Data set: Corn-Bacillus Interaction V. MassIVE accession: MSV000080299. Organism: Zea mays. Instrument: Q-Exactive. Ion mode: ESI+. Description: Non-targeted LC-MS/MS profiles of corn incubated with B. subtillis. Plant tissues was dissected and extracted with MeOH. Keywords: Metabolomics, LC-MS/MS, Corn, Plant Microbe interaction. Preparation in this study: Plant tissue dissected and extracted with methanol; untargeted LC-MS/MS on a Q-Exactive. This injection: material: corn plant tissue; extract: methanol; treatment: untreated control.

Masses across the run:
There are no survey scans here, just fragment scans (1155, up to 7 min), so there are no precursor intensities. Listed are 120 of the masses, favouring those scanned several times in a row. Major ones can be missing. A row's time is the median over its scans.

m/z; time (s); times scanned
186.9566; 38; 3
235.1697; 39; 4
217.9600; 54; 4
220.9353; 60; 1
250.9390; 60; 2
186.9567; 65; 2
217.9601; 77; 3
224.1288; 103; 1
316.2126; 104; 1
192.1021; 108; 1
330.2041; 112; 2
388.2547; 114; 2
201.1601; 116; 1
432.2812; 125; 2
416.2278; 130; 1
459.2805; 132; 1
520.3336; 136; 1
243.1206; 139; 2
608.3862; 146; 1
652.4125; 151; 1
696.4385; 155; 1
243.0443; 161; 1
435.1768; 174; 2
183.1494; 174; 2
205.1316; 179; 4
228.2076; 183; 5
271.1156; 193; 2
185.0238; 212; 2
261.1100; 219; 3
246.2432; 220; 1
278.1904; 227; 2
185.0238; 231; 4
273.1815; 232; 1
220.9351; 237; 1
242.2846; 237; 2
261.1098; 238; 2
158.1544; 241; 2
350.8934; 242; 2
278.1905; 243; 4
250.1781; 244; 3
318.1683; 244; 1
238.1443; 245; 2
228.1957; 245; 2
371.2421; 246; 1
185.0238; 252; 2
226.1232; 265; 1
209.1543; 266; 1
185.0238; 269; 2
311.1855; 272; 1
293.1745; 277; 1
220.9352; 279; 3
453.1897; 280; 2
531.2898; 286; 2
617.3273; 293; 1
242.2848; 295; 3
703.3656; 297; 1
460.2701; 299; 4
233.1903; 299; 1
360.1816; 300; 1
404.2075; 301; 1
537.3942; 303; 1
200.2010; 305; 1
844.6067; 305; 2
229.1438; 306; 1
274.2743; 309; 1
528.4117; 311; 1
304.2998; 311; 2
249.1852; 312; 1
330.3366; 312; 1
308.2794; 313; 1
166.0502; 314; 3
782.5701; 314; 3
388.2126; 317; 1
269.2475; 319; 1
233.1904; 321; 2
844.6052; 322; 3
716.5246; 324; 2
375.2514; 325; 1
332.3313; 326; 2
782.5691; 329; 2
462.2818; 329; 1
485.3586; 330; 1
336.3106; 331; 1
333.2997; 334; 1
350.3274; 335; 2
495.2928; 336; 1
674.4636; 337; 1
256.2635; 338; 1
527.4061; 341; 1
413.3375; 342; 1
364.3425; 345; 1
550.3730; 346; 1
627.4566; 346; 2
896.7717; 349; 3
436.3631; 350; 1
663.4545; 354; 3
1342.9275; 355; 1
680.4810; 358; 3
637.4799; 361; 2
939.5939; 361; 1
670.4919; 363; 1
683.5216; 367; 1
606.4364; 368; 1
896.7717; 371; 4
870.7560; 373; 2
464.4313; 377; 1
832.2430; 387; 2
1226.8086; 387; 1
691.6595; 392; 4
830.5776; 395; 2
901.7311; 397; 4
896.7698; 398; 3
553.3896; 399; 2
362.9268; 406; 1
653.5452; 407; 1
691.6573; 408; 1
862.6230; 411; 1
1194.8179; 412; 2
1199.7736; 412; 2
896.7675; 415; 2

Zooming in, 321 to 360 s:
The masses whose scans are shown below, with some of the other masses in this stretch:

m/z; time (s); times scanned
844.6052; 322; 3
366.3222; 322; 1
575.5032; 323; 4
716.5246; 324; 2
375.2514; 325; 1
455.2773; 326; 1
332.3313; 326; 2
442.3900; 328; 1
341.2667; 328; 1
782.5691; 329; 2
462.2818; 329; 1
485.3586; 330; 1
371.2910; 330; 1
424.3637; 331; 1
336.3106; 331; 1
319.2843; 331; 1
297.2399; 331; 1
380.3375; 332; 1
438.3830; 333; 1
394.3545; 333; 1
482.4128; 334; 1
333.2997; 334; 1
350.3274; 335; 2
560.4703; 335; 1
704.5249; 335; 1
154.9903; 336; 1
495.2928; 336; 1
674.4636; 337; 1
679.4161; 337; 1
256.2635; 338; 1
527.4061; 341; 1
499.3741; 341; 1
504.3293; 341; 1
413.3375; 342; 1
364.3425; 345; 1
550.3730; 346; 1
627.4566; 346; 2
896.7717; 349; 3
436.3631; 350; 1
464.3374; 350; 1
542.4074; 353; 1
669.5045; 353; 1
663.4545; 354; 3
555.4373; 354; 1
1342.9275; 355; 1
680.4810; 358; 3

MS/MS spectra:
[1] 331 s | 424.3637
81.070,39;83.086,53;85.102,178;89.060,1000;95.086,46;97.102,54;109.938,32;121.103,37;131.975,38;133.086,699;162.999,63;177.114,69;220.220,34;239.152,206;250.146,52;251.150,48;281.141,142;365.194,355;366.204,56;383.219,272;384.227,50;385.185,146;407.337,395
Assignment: [M+NH4]+ of C22H46O6; a weak lead is Laureth-5, CCCCCCCCCCCCOCCOCCOCCOCCOCCO or something close to it. This scan alone may not settle the call.
Peak assignments: 83.086: C6H11+; 85.102: C6H13+; 95.086: C7H11+; 97.102: C7H13+; 407.337: C22H47O6+

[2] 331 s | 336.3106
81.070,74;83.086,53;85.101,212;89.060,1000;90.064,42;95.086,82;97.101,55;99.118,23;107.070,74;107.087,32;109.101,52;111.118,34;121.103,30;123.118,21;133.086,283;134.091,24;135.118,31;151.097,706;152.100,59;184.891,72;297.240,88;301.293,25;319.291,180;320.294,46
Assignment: [M+NH4]+ of C18H38O4; probably Triethylene Glycol Monododecyl Ether, CCCCCCCCCCCCOCCOCCOCCO or a near isomer.
Peak assignments: 81.070: C6H9+; 83.086: C6H11+; 85.101: C6H13+; 95.086: C7H11+; 97.101: C7H13+; 107.070: C4H11O3+; 109.101: C8H13+; 151.097: C6H15O4+

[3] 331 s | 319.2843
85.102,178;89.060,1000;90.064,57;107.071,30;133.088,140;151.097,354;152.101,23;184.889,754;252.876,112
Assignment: Appears at about the same time as scan 2, and the two masses fit one molecule, C18H38O4, as [M+NH4]+ there and [M+H]+ here. [M+H]+ of C18H38O4; a weak lead is Triethylene Glycol Monododecyl Ether, CCCCCCCCCCCCOCCOCCOCCO or something close to it. Likely class: Organooxygen compounds.
Peak assignments: 85.102: C6H13+; 151.097: C6H15O4+

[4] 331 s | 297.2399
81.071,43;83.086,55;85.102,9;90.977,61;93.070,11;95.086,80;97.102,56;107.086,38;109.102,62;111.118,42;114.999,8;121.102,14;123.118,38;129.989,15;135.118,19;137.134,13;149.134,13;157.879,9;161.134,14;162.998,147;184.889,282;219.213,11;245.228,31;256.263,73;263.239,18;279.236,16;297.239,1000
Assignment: Not annotated.

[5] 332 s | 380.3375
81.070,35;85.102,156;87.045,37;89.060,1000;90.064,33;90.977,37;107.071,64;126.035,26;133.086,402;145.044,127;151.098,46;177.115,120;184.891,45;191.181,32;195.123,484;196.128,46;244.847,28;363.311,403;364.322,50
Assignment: [M+NH4]+ of C20H42O5; probably 3,6,9,12-Tetraoxatetracosan-1-ol, CCCCCCCCCCCCOCCOCCOCCOCCO or a near isomer.
Peak assignments: 85.102: C6H13+; 107.071: C4H11O3+; 195.123: C8H19O5+; 363.311: C20H43O5+

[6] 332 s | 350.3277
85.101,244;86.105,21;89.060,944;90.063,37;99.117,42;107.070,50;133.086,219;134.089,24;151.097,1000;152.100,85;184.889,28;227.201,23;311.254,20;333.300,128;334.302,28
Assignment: [M+NH4]+ of C19H40O4; a weak lead is 2-[2-(2-tridecoxyethoxy)ethoxy]ethanol, CCCCCCCCCCCCCOCCOCCOCCO or something close to it.
Peak assignments: 85.101: C6H13+; 99.117: C7H15+; 107.070: C4H11O3+; 151.097: C6H15O4+; 333.300: C19H41O4+

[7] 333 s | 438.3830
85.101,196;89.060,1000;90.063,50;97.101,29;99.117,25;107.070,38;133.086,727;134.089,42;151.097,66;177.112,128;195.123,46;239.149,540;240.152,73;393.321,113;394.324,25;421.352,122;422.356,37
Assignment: Unknown.

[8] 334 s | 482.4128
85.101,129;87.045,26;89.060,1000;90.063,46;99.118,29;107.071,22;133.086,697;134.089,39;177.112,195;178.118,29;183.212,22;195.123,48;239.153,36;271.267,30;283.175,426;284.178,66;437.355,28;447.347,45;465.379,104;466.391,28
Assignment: Not annotated.

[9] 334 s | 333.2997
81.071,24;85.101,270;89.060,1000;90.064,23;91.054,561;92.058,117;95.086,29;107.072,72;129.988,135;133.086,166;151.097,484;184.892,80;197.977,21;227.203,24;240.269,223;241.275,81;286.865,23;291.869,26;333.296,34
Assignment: Appears at about the same time as scan 6, and together they fit one molecule, C19H40O4, as [M+NH4]+ there and [M+H]+ here. [M+H]+ of C19H40O4; a weak lead is 2-[2-(2-tridecoxyethoxy)ethoxy]ethanol, CCCCCCCCCCCCCOCCOCCOCCO or something close to it. Likely class: Organooxygen compounds.
Peak assignments: 85.101: C6H13+; 91.054: C7H7+; 151.097: C6H15O4+; 333.296: precursor

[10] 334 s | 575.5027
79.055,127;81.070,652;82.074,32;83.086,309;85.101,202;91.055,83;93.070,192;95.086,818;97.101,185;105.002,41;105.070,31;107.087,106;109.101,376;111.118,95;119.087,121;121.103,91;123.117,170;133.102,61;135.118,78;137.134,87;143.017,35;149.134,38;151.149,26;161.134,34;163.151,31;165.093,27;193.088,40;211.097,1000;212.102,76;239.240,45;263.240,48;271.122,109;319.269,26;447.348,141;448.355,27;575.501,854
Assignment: Formula candidates: C37H67O4+, score 0.74. If right, neutral C37H66O4, [M+H]+. If C37H67O4+: peaks explained: 447.348 C28H47O4+, 211.097 C11H15O4+, 133.102 C10H13+, 123.117 C9H15+, 111.118 C8H15+, 109.101 C8H13+, 97.101 C7H13+, 95.086 C7H11+, 93.070 C7H9+, 91.055 C7H7+, 85.101 C6H13+, 83.086 C6H11+, 81.070 C6H9+, 79.055 C6H7+.

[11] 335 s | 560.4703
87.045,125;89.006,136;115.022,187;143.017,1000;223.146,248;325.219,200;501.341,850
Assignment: Best ion formula, uncertain: C32H66NO4S+. This scan alone may not settle the call.
Ranked candidates for C32H62O4S [M+NH4]+: tridecyl 3-(3-oxo-3-tridecoxypropyl)sulfanylpropanoate, CCCCCCCCCCCCCOC(=O)CCSCCC(=O)OCCCCCCCCCCCCC, p=0.29; not listed, p=0.71
Peak assignments: 87.045: C4H7O2+; 89.006: C3H5OS+; 115.022: C5H7OS+; 143.017: C6H7O2S+

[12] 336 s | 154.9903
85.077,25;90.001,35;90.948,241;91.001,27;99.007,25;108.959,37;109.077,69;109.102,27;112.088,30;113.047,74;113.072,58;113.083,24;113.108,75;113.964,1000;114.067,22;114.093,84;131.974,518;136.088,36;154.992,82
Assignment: Probably not a sample metabolite as such: iron adduct ion, FeC4H7N2O+.

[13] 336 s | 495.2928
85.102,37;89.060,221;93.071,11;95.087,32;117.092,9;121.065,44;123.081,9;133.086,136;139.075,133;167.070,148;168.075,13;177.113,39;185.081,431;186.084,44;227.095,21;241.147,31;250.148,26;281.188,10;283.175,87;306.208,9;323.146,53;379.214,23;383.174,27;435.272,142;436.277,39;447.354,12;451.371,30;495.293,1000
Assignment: Best ion formula, uncertain: C25H44NaO8+. This scan alone may not settle the call.
Peak assignments: 85.102: C6H13+; 89.060: C4H9O2+; 95.087: C7H11+; 121.065: C8H9O+; 133.086: C6H13O3+; 139.075: C8H11O2+; 167.070: C9H11O3+; 177.113: C8H17O4+; 185.081: C9H13O4+; 283.175: C12H27O7+; 323.146: C15H24NaO6+; 435.272: C23H40NaO6+; 495.293: precursor

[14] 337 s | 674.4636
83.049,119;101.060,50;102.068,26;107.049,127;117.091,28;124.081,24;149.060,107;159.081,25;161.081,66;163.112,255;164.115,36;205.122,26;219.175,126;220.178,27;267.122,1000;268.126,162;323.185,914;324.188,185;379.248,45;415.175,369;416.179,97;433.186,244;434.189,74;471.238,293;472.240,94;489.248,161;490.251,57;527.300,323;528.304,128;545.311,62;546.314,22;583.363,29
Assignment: [M+NH4]+ of C39H60O8, probably CC(C)(C)c1cc(CCC(=O)OCC(CO)(CO)COC(=O)CCc2cc(C(C)(C)C)c(O)c(C(C)(C)C)c2)cc(C(C)(C)C)c1O. Likely class: Benzene and substituted derivatives.
Ranked candidates for C39H60O8 [M+NH4]+: CC(C)(C)c1cc(CCC(=O)OCC(CO)(CO)COC(=O)CCc2cc(C(C)(C)C)c(O)c(C(C)(C)C)c2)cc(C(C)(C)C)c1O, p=0.76; not listed, p=0.24
Peak assignments: 83.049: C5H7O+; 101.060: C5H9O2+; 107.049: C7H7O+ hydroxybenzyl; 149.060: C9H9O2+; 161.081: C7H13O4+; 163.112: C11H15O+; 219.175: C15H23O+ (*Cc1cc(C(C)(C)C)c(O)c(C(C)(C)C)c1); 267.122: C14H19O5+; 323.185: C18H27O5+; 379.248: C22H35O5+; 433.186: C23H29O8+; 489.248: C27H37O8+; 545.311: C31H45O8+

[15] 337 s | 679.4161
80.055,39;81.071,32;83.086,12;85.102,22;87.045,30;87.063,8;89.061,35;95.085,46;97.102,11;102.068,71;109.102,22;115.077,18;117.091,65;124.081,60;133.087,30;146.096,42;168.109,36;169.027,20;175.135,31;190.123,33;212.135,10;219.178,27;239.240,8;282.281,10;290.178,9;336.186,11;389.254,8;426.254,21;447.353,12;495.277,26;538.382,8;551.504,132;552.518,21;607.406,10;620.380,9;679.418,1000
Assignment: Best ion formula, uncertain: C39H60NaO8+. Another ion of the same compound would help confirm this.

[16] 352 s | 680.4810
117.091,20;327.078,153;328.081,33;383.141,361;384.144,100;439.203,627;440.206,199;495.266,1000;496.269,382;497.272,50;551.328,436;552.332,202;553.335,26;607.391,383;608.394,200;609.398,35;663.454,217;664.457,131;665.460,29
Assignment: [M+NH4]+ of C42H63O4P, probably Tris(2,4-di-tert-butylphenyl)phosphate, CC(C)(C)c1ccc(OP(=O)(Oc2ccc(C(C)(C)C)cc2C(C)(C)C)Oc2ccc(C(C)(C)C)cc2C(C)(C)C)c(C(C)(C)C)c1.
Ranked candidates for C42H63O4P [M+NH4]+: Tris(2,4-di-tert-butylphenyl)phosphate, CC(C)(C)c1ccc(OP(=O)(Oc2ccc(C(C)(C)C)cc2C(C)(C)C)Oc2ccc(C(C)(C)C)cc2C(C)(C)C)c(C(C)(C)C)c1, p=0.85; not listed, p=0.15
Peak assignments: 327.078: C18H16O4P+; 383.141: C22H24O4P+; 439.203: C26H32O4P+; 495.266: C30H40O4P+; 551.328: C34H48O4P+; 607.391: C38H56O4P+; 663.454: C42H64O4P+

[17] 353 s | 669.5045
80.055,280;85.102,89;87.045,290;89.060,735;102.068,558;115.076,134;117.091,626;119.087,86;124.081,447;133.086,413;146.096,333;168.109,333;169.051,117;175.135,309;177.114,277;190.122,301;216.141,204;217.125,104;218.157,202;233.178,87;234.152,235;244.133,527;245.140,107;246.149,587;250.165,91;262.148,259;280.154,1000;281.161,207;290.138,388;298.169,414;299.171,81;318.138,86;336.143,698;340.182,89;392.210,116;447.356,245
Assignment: Not annotated.

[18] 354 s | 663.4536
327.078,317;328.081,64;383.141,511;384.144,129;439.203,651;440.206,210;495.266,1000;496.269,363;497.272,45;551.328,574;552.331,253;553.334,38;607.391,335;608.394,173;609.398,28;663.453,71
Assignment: Elutes with scan 16, and together they fit one molecule, C42H63O4P, as [M+NH4]+ there and [M+H]+ here. Putatively Tris(2,4-di-tert-butylphenyl)phosphate (C42H63O4P, [M+H]+): CC(C)(C)c1ccc(OP(=O)(Oc2ccc(C(C)(C)C)cc2C(C)(C)C)Oc2ccc(C(C)(C)C)cc2C(C)(C)C)c(C(C)(C)C)c1 Regioisomers cannot be ruled out by MS2.
Peak assignments: 327.078: C18H16O4P+; 383.141: C22H24O4P+; 439.203: C26H32O4P+; 495.266: C30H40O4P+; 551.328: C34H48O4P+; 607.391: C38H56O4P+; 663.453: precursor

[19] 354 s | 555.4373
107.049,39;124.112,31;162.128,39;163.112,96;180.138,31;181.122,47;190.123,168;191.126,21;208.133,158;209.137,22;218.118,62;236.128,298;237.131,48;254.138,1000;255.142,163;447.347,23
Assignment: Best ion formula, uncertain: C31H59N2O6+.
Peak assignments: 163.112: C11H15O+; 181.122: C11H17O2+; 190.123: C12H16NO+; 208.133: C12H18NO2+; 218.118: C13H16NO2+; 236.128: C13H18NO3+; 254.138: C13H20NO4+

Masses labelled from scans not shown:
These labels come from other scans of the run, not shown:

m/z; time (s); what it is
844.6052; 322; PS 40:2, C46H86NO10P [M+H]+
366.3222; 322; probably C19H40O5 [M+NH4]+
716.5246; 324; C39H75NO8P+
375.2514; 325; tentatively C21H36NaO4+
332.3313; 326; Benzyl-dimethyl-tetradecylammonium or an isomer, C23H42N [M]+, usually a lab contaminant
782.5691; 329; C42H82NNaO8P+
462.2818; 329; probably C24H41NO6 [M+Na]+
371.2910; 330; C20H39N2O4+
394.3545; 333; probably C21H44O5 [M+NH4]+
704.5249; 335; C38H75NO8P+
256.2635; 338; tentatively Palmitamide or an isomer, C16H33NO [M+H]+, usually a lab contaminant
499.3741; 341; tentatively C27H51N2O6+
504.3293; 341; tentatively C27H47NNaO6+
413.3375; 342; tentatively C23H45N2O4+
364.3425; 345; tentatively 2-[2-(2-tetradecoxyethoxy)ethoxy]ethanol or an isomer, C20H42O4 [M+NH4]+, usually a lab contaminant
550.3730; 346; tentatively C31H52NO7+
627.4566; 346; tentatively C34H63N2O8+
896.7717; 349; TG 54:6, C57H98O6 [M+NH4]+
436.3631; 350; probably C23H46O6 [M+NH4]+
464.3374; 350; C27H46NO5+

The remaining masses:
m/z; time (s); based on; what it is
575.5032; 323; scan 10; unlabelled
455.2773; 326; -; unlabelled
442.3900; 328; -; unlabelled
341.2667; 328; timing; probably [M+Na]+ of the molecule that gives 336.3106 (likely Triethylene Glycol Monododecyl Ether or an isomer), usually a lab contaminant
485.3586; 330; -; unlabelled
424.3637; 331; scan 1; tentatively Laureth-5 or an isomer, C22H46O6 [M+NH4]+, usually a lab contaminant
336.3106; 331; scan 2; likely Triethylene Glycol Monododecyl Ether or an isomer, C18H38O4 [M+NH4]+, usually a lab contaminant
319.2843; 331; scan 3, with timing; probably [M+H]+ of the molecule that gives 336.3106 (likely Triethylene Glycol Monododecyl Ether or an isomer), usually a lab contaminant
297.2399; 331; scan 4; unlabelled
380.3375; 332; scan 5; likely 3,6,9,12-Tetraoxatetracosan-1-ol or an isomer, C20H42O5 [M+NH4]+, usually a lab contaminant
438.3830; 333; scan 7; unlabelled
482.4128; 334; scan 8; unlabelled
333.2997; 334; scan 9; tentatively 2-[2-(2-tridecoxyethoxy)ethoxy]ethanol or an isomer, C19H40O4 [M+H]+, usually a lab contaminant
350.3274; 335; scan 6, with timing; probably [M+NH4]+ of the molecule that gives 333.2997 (tentatively 2-[2-(2-tridecoxyethoxy)ethoxy]ethanol or an isomer), usually a lab contaminant
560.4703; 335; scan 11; tentatively C32H66NO4S+
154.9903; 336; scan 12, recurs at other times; probably an iron adduct ion (perhaps background, or a peak's tail)
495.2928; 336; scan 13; tentatively C25H44NaO8+
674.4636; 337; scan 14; likely CC(C)(C)c1cc(CCC(=O)OCC(CO)(CO)COC(=O)CCc2cc(C(C)(C)C)c(O)c(C(C)(C)C)c2)cc(C(C)(C)C)c1O, C39H60O8 [M+NH4]+, usually a lab contaminant
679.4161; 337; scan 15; tentatively C39H60NaO8+
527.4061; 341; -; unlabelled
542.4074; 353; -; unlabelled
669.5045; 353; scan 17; unlabelled
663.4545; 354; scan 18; putatively Tris(2,4-di-tert-butylphenyl)phosphate, C42H63O4P [M+H]+, usually a lab contaminant
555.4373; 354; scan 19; tentatively C31H59N2O6+
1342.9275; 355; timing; probably [2M+NH4]+ of the molecule that gives 663.4545 (putatively Tris(2,4-di-tert-butylphenyl)phosphate), usually a lab contaminant
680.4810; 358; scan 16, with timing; probably [M+NH4]+ of the molecule that gives 663.4545 (putatively Tris(2,4-di-tert-butylphenyl)phosphate), usually a lab contaminant

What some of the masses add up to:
- At 331 s, 3 masses probably come from one molecule, likely Triethylene Glycol Monododecyl Ether or an isomer (C18H38O4), usually a lab contaminant: 336.3106 [M+NH4]+, 319.2843 [M+H]+ and 341.2667 [M+Na]+.
- At 334 s, 2 masses probably come from one molecule, tentatively 2-[2-(2-tridecoxyethoxy)ethoxy]ethanol or an isomer (C19H40O4), usually a lab contaminant: 333.2997 [M+H]+ and 350.3274 [M+NH4]+.
- At 354 s, 3 masses probably come from one molecule, putatively Tris(2,4-di-tert-butylphenyl)phosphate (C42H63O4P), usually a lab contaminant: 663.4545 [M+H]+, 680.4810 [M+NH4]+ and 1342.9275 [2M+NH4]+.